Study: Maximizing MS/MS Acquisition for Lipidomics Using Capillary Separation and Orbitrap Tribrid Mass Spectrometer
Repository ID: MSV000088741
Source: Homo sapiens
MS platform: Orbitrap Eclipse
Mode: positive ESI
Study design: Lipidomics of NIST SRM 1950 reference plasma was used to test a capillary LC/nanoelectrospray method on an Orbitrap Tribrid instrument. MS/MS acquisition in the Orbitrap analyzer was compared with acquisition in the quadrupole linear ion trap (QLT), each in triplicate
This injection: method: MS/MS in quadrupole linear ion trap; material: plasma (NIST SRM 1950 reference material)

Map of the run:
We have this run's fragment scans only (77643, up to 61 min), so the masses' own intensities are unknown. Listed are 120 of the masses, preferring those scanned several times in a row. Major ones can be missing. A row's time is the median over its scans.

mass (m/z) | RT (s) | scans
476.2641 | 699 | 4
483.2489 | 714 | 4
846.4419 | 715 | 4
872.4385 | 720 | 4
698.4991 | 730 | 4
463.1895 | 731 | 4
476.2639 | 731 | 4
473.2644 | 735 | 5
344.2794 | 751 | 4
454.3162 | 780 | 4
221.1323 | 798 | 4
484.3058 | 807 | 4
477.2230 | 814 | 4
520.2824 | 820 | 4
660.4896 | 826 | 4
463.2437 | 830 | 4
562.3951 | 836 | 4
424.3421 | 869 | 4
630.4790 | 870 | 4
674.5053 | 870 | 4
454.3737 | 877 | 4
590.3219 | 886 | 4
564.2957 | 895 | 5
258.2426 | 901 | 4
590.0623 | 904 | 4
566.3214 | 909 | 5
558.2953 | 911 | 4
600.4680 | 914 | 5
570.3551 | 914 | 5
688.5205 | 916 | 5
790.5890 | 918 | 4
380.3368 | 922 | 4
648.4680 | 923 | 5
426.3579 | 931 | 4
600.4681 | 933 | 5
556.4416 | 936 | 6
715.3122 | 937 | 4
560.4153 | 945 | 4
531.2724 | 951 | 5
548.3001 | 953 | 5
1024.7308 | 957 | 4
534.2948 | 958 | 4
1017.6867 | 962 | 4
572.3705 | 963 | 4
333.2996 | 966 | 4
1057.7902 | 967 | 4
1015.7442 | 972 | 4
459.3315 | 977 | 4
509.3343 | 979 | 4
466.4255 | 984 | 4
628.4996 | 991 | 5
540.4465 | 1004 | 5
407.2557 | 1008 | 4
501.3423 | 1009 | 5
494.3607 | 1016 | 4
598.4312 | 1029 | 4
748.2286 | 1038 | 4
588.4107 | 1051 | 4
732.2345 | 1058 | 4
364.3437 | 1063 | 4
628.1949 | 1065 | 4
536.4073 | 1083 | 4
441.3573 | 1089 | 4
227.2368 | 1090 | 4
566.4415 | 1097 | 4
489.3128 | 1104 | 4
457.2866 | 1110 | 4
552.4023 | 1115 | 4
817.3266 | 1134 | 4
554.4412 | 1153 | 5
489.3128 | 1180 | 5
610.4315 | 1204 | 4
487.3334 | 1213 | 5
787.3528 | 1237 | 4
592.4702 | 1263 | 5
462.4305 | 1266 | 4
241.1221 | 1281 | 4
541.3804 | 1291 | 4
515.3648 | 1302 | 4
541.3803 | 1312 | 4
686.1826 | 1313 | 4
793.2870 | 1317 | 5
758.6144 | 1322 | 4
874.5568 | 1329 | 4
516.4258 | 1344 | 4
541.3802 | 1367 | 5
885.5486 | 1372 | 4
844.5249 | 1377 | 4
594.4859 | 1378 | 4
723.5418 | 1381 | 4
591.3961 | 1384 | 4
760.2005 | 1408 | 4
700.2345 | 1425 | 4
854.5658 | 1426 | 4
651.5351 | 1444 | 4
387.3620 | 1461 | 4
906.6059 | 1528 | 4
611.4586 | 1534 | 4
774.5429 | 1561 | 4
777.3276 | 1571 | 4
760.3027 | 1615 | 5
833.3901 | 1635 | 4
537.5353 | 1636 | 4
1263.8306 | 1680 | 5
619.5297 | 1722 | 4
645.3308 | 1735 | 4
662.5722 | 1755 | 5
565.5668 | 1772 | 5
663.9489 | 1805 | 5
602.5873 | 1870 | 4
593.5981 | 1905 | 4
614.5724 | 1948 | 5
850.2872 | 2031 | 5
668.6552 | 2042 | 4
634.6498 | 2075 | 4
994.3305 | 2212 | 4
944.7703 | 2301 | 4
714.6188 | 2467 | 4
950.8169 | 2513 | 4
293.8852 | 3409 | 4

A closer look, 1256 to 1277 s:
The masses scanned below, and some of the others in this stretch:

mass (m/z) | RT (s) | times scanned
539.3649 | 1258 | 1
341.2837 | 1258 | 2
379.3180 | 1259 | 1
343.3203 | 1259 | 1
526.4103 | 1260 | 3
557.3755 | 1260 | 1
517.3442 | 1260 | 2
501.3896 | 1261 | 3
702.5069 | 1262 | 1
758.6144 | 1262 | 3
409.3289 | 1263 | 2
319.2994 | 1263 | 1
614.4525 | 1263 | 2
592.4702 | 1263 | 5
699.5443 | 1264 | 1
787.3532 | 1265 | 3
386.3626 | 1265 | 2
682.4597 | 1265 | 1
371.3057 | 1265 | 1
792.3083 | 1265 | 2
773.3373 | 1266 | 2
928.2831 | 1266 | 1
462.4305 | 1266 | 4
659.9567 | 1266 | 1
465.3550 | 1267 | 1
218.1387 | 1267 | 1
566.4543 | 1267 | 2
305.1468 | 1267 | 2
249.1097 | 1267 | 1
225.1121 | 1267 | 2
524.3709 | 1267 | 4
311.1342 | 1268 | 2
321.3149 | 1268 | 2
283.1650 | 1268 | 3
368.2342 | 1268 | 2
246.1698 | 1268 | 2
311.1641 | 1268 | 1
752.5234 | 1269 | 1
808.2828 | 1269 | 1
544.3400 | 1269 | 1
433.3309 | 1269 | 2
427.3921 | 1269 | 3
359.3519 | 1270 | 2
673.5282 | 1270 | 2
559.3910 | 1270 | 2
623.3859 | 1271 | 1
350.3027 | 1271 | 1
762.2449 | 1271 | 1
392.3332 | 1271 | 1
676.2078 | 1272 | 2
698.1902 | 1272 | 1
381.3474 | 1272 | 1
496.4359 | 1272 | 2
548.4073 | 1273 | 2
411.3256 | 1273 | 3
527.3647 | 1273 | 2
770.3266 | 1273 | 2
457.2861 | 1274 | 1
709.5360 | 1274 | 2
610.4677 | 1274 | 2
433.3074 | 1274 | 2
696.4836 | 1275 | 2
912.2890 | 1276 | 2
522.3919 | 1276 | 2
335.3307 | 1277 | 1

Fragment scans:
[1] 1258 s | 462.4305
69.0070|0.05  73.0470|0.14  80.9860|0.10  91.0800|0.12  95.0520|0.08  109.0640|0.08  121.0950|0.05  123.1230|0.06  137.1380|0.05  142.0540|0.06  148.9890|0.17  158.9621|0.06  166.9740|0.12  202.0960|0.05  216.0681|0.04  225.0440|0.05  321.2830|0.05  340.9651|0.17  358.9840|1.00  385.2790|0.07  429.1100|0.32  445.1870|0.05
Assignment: Tentative composition C30H56NO2+. This scan alone may not settle the call. Some main peaks are unassigned, so the spectrum may be mixed.

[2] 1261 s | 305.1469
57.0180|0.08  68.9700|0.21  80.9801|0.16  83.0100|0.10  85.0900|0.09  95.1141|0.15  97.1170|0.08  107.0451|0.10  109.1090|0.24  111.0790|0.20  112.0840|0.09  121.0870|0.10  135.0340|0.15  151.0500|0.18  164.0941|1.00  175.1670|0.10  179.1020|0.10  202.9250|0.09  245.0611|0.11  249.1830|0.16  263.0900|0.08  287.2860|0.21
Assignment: Tentative composition C14H22N2NaO4+. Another ion of the same compound would help confirm this.

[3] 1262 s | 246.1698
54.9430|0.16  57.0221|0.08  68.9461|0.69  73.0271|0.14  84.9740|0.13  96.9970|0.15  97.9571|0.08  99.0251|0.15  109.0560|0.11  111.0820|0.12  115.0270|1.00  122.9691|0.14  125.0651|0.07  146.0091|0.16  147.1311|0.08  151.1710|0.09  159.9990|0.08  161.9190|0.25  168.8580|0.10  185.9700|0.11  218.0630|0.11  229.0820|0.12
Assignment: Tentative composition C12H24NO4+. Some main peaks are unassigned, so the spectrum may be mixed.

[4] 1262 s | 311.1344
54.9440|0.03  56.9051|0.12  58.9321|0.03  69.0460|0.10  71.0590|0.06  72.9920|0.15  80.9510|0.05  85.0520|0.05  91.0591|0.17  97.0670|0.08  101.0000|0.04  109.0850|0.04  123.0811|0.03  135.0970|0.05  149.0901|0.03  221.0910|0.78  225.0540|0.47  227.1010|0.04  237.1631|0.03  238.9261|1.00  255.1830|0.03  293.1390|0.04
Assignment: Likely siloxane background ion. This scan alone may not settle the call.

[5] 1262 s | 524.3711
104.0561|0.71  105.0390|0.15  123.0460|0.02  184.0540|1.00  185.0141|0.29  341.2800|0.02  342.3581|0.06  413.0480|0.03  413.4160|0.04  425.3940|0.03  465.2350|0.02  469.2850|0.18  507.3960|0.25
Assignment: Tentative composition C26H55NO7P+. This scan alone may not settle the call. Some main peaks are unassigned, so the spectrum may be mixed.

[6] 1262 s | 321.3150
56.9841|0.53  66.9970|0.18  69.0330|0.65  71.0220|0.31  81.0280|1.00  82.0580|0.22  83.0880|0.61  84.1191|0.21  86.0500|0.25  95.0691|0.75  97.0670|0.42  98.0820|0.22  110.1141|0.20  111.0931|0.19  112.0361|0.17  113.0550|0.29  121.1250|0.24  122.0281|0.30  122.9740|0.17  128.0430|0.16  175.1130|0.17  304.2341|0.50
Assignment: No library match. No formula scored well.

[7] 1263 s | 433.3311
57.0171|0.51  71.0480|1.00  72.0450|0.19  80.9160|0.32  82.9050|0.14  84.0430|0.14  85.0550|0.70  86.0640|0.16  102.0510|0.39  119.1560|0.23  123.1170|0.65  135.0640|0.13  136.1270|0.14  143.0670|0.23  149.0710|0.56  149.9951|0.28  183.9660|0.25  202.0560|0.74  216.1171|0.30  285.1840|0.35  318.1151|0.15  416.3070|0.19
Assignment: Tentative composition C27H45O4+. Some main peaks are unassigned, so the spectrum may be mixed.

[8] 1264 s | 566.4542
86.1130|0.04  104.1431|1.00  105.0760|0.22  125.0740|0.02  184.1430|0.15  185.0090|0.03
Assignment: Composition C30H65NO6P+; not identified further. This scan alone may not settle the call. Some main peaks are unassigned, so the spectrum may be mixed.

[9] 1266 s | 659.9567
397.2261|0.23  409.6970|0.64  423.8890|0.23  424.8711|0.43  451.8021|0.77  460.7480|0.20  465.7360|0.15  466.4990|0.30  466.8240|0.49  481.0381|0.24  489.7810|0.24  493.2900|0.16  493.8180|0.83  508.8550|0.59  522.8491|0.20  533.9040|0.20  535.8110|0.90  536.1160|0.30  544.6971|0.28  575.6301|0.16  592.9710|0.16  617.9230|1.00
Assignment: Likely inorganic or metal-containing ion.

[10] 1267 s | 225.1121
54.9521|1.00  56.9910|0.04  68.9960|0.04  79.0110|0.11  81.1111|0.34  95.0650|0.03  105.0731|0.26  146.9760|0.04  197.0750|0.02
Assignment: Composition C12H17O4+; not identified further. This scan alone may not settle the call. Some main peaks are unassigned, so the spectrum may be mixed.

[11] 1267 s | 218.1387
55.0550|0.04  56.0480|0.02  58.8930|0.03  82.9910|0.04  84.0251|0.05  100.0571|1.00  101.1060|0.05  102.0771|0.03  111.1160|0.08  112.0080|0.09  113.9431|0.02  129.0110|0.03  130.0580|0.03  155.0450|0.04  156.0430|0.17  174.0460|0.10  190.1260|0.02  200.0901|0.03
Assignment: Tentative composition C10H20NO4+. Some main peaks are unassigned, so the spectrum may be mixed.

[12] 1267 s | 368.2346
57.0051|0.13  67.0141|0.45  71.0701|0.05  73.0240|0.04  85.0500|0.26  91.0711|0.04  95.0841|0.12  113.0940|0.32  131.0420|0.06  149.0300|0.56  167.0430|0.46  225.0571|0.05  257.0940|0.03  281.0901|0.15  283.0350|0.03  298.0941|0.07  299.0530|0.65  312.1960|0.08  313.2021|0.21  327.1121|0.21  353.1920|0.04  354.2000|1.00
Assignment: Likely siloxane background ion. This scan alone may not settle the call.

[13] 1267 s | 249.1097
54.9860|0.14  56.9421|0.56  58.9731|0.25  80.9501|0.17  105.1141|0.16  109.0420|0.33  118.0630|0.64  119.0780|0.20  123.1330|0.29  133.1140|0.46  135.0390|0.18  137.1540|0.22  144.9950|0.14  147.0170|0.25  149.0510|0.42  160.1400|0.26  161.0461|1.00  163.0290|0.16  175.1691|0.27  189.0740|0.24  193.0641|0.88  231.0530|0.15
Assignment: Composition C12H18NaO4+; not identified further. Another ion of the same compound would help confirm this. Some main peaks are unassigned, so the spectrum may be mixed.

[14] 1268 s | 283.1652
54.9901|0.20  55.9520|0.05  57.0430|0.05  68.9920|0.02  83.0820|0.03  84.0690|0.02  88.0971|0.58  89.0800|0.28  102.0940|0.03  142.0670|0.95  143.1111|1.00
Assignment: Tentative composition C14H23N2O4+. This scan alone may not settle the call. Some main peaks are unassigned, so the spectrum may be mixed.

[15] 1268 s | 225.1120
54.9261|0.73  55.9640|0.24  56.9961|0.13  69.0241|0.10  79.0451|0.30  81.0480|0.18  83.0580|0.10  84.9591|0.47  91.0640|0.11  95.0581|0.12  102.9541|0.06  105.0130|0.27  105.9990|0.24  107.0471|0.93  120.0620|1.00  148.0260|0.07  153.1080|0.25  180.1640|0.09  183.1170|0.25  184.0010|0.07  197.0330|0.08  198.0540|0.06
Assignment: Composition C12H17O4+; not identified further. This scan alone may not settle the call. Some main peaks are unassigned, so the spectrum may be mixed.

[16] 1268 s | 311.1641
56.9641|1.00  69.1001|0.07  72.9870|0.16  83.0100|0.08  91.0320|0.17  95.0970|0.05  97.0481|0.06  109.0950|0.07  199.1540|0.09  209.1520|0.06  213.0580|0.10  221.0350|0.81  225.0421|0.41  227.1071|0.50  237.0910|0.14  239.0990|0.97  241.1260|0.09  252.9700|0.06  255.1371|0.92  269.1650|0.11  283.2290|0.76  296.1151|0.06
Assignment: Tentative composition C20H23O3+. Some main peaks are unassigned, so the spectrum may be mixed.

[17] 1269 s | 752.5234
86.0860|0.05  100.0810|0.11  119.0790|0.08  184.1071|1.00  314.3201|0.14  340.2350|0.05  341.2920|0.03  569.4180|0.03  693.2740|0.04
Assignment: Tentative composition C42H75NO8P+. This scan alone may not settle the call. Some main peaks are unassigned, so the spectrum may be mixed.

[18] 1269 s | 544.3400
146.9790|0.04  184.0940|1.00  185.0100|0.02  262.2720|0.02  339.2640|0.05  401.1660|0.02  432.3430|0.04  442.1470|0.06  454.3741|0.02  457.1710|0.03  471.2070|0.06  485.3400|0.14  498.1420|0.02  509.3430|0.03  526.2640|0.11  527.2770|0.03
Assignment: Composition C28H51NO7P+; not identified further. This scan alone may not settle the call.

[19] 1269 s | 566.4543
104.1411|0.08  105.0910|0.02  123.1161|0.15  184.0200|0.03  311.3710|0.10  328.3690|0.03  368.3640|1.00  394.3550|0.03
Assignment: Composition C30H65NO6P+; not identified further. Likely class: Glycerophospholipids. This scan alone may not settle the call.
Assigned peaks:
  123.1161 C9H15+

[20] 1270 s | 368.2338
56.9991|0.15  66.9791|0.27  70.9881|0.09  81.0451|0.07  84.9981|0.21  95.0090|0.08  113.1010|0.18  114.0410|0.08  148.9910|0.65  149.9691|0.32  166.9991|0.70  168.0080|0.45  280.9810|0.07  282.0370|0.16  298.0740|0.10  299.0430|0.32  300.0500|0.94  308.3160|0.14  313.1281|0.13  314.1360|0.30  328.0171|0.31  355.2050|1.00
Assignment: Likely siloxane background ion. This scan alone may not settle the call.

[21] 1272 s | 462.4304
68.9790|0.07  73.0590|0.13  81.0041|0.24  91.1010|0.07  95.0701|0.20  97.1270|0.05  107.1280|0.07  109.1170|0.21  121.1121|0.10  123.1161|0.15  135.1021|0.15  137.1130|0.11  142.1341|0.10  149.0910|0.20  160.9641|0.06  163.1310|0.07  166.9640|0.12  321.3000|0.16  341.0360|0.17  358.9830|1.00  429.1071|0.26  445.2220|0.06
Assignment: Tentative composition C30H56NO2+. This scan alone may not settle the call. Some main peaks are unassigned, so the spectrum may be mixed.

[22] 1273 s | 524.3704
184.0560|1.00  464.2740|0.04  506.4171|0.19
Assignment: Tentative composition C26H55NO7P+. This scan alone may not settle the call.

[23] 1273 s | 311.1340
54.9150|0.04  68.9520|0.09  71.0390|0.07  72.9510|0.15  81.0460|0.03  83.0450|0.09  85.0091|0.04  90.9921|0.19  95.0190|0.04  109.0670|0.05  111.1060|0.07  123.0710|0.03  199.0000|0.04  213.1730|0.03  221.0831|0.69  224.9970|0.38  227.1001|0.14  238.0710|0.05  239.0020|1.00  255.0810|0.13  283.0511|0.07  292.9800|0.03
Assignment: Likely siloxane background ion. This scan alone may not settle the call.

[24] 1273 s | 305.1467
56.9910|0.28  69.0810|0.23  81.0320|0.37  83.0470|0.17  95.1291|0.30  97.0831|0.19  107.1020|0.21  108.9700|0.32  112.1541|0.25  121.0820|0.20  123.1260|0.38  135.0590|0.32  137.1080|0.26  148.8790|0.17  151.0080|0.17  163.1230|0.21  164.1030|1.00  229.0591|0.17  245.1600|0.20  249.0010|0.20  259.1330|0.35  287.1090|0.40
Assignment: Tentative composition C14H22N2NaO4+. Another ion of the same compound would help confirm this.

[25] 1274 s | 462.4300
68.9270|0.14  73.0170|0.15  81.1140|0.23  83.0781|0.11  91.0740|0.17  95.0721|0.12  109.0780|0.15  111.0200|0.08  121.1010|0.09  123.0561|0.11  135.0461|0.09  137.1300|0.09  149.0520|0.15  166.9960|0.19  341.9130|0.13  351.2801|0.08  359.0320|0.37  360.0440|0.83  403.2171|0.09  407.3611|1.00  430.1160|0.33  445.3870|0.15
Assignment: Tentative composition C30H56NO2+. This scan alone may not settle the call. Some main peaks are unassigned, so the spectrum may be mixed.

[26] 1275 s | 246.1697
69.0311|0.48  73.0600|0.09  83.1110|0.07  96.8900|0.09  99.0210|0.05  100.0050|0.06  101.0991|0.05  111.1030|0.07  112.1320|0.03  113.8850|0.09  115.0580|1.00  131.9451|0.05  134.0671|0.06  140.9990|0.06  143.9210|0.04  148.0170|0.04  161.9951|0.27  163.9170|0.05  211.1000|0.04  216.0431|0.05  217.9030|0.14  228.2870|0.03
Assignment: Tentative composition C12H24NO4+. Some main peaks are unassigned, so the spectrum may be mixed.

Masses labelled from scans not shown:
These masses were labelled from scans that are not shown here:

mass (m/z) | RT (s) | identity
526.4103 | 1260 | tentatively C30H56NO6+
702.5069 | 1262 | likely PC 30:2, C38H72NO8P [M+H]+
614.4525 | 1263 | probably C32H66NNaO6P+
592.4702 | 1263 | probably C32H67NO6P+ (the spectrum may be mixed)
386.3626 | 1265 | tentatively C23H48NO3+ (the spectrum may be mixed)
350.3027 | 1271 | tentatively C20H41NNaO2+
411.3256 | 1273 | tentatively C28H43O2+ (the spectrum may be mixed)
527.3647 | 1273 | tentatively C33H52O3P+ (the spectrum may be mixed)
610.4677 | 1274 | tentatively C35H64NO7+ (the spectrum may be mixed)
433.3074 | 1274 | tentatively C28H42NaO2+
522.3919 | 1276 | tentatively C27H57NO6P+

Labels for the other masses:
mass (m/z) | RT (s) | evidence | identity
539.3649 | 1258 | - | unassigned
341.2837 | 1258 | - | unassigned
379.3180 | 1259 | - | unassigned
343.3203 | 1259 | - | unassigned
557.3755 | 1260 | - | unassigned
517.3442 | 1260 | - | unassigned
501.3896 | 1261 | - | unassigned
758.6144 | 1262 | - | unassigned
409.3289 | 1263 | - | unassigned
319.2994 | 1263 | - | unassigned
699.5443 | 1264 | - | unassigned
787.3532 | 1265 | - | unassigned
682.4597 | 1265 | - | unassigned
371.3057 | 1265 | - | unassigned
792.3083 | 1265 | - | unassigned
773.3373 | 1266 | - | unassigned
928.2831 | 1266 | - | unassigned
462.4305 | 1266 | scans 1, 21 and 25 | tentatively C30H56NO2+ (the spectrum may be mixed)
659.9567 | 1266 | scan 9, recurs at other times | probably an inorganic or metal-containing ion (perhaps background, or a peak's tail)
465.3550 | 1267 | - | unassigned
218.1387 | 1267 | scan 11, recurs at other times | tentatively C10H20NO4+ (the spectrum may be mixed) (perhaps background, or a peak's tail)
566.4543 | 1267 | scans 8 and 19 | probably C30H65NO6P+ (the spectrum may be mixed)
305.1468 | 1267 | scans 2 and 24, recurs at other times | tentatively C14H22N2NaO4+ (perhaps background, or a peak's tail)
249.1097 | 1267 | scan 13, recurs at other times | probably C12H18NaO4+ (the spectrum may be mixed) (perhaps background, or a peak's tail)
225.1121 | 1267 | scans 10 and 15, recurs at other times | probably C12H17O4+ (the spectrum may be mixed) (perhaps background, or a peak's tail)
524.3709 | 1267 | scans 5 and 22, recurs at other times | tentatively C26H55NO7P+ (the spectrum may be mixed) (perhaps background, or a peak's tail)
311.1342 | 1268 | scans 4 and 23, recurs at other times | probably a siloxane background ion (perhaps background, or a peak's tail)
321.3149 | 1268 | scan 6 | unassigned
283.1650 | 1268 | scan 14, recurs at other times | tentatively C14H23N2O4+ (the spectrum may be mixed) (perhaps background, or a peak's tail)
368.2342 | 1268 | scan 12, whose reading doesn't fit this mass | unassigned
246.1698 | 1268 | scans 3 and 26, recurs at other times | tentatively C12H24NO4+ (the spectrum may be mixed) (perhaps background, or a peak's tail)
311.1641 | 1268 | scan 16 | tentatively C20H23O3+ (the spectrum may be mixed)
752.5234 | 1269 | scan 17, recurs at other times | tentatively C42H75NO8P+ (the spectrum may be mixed) (perhaps background, or a peak's tail)
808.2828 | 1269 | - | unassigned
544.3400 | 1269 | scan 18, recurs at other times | probably C28H51NO7P+ (perhaps background, or a peak's tail)
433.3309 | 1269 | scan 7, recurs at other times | tentatively C27H45O4+ (the spectrum may be mixed) (perhaps background, or a peak's tail)
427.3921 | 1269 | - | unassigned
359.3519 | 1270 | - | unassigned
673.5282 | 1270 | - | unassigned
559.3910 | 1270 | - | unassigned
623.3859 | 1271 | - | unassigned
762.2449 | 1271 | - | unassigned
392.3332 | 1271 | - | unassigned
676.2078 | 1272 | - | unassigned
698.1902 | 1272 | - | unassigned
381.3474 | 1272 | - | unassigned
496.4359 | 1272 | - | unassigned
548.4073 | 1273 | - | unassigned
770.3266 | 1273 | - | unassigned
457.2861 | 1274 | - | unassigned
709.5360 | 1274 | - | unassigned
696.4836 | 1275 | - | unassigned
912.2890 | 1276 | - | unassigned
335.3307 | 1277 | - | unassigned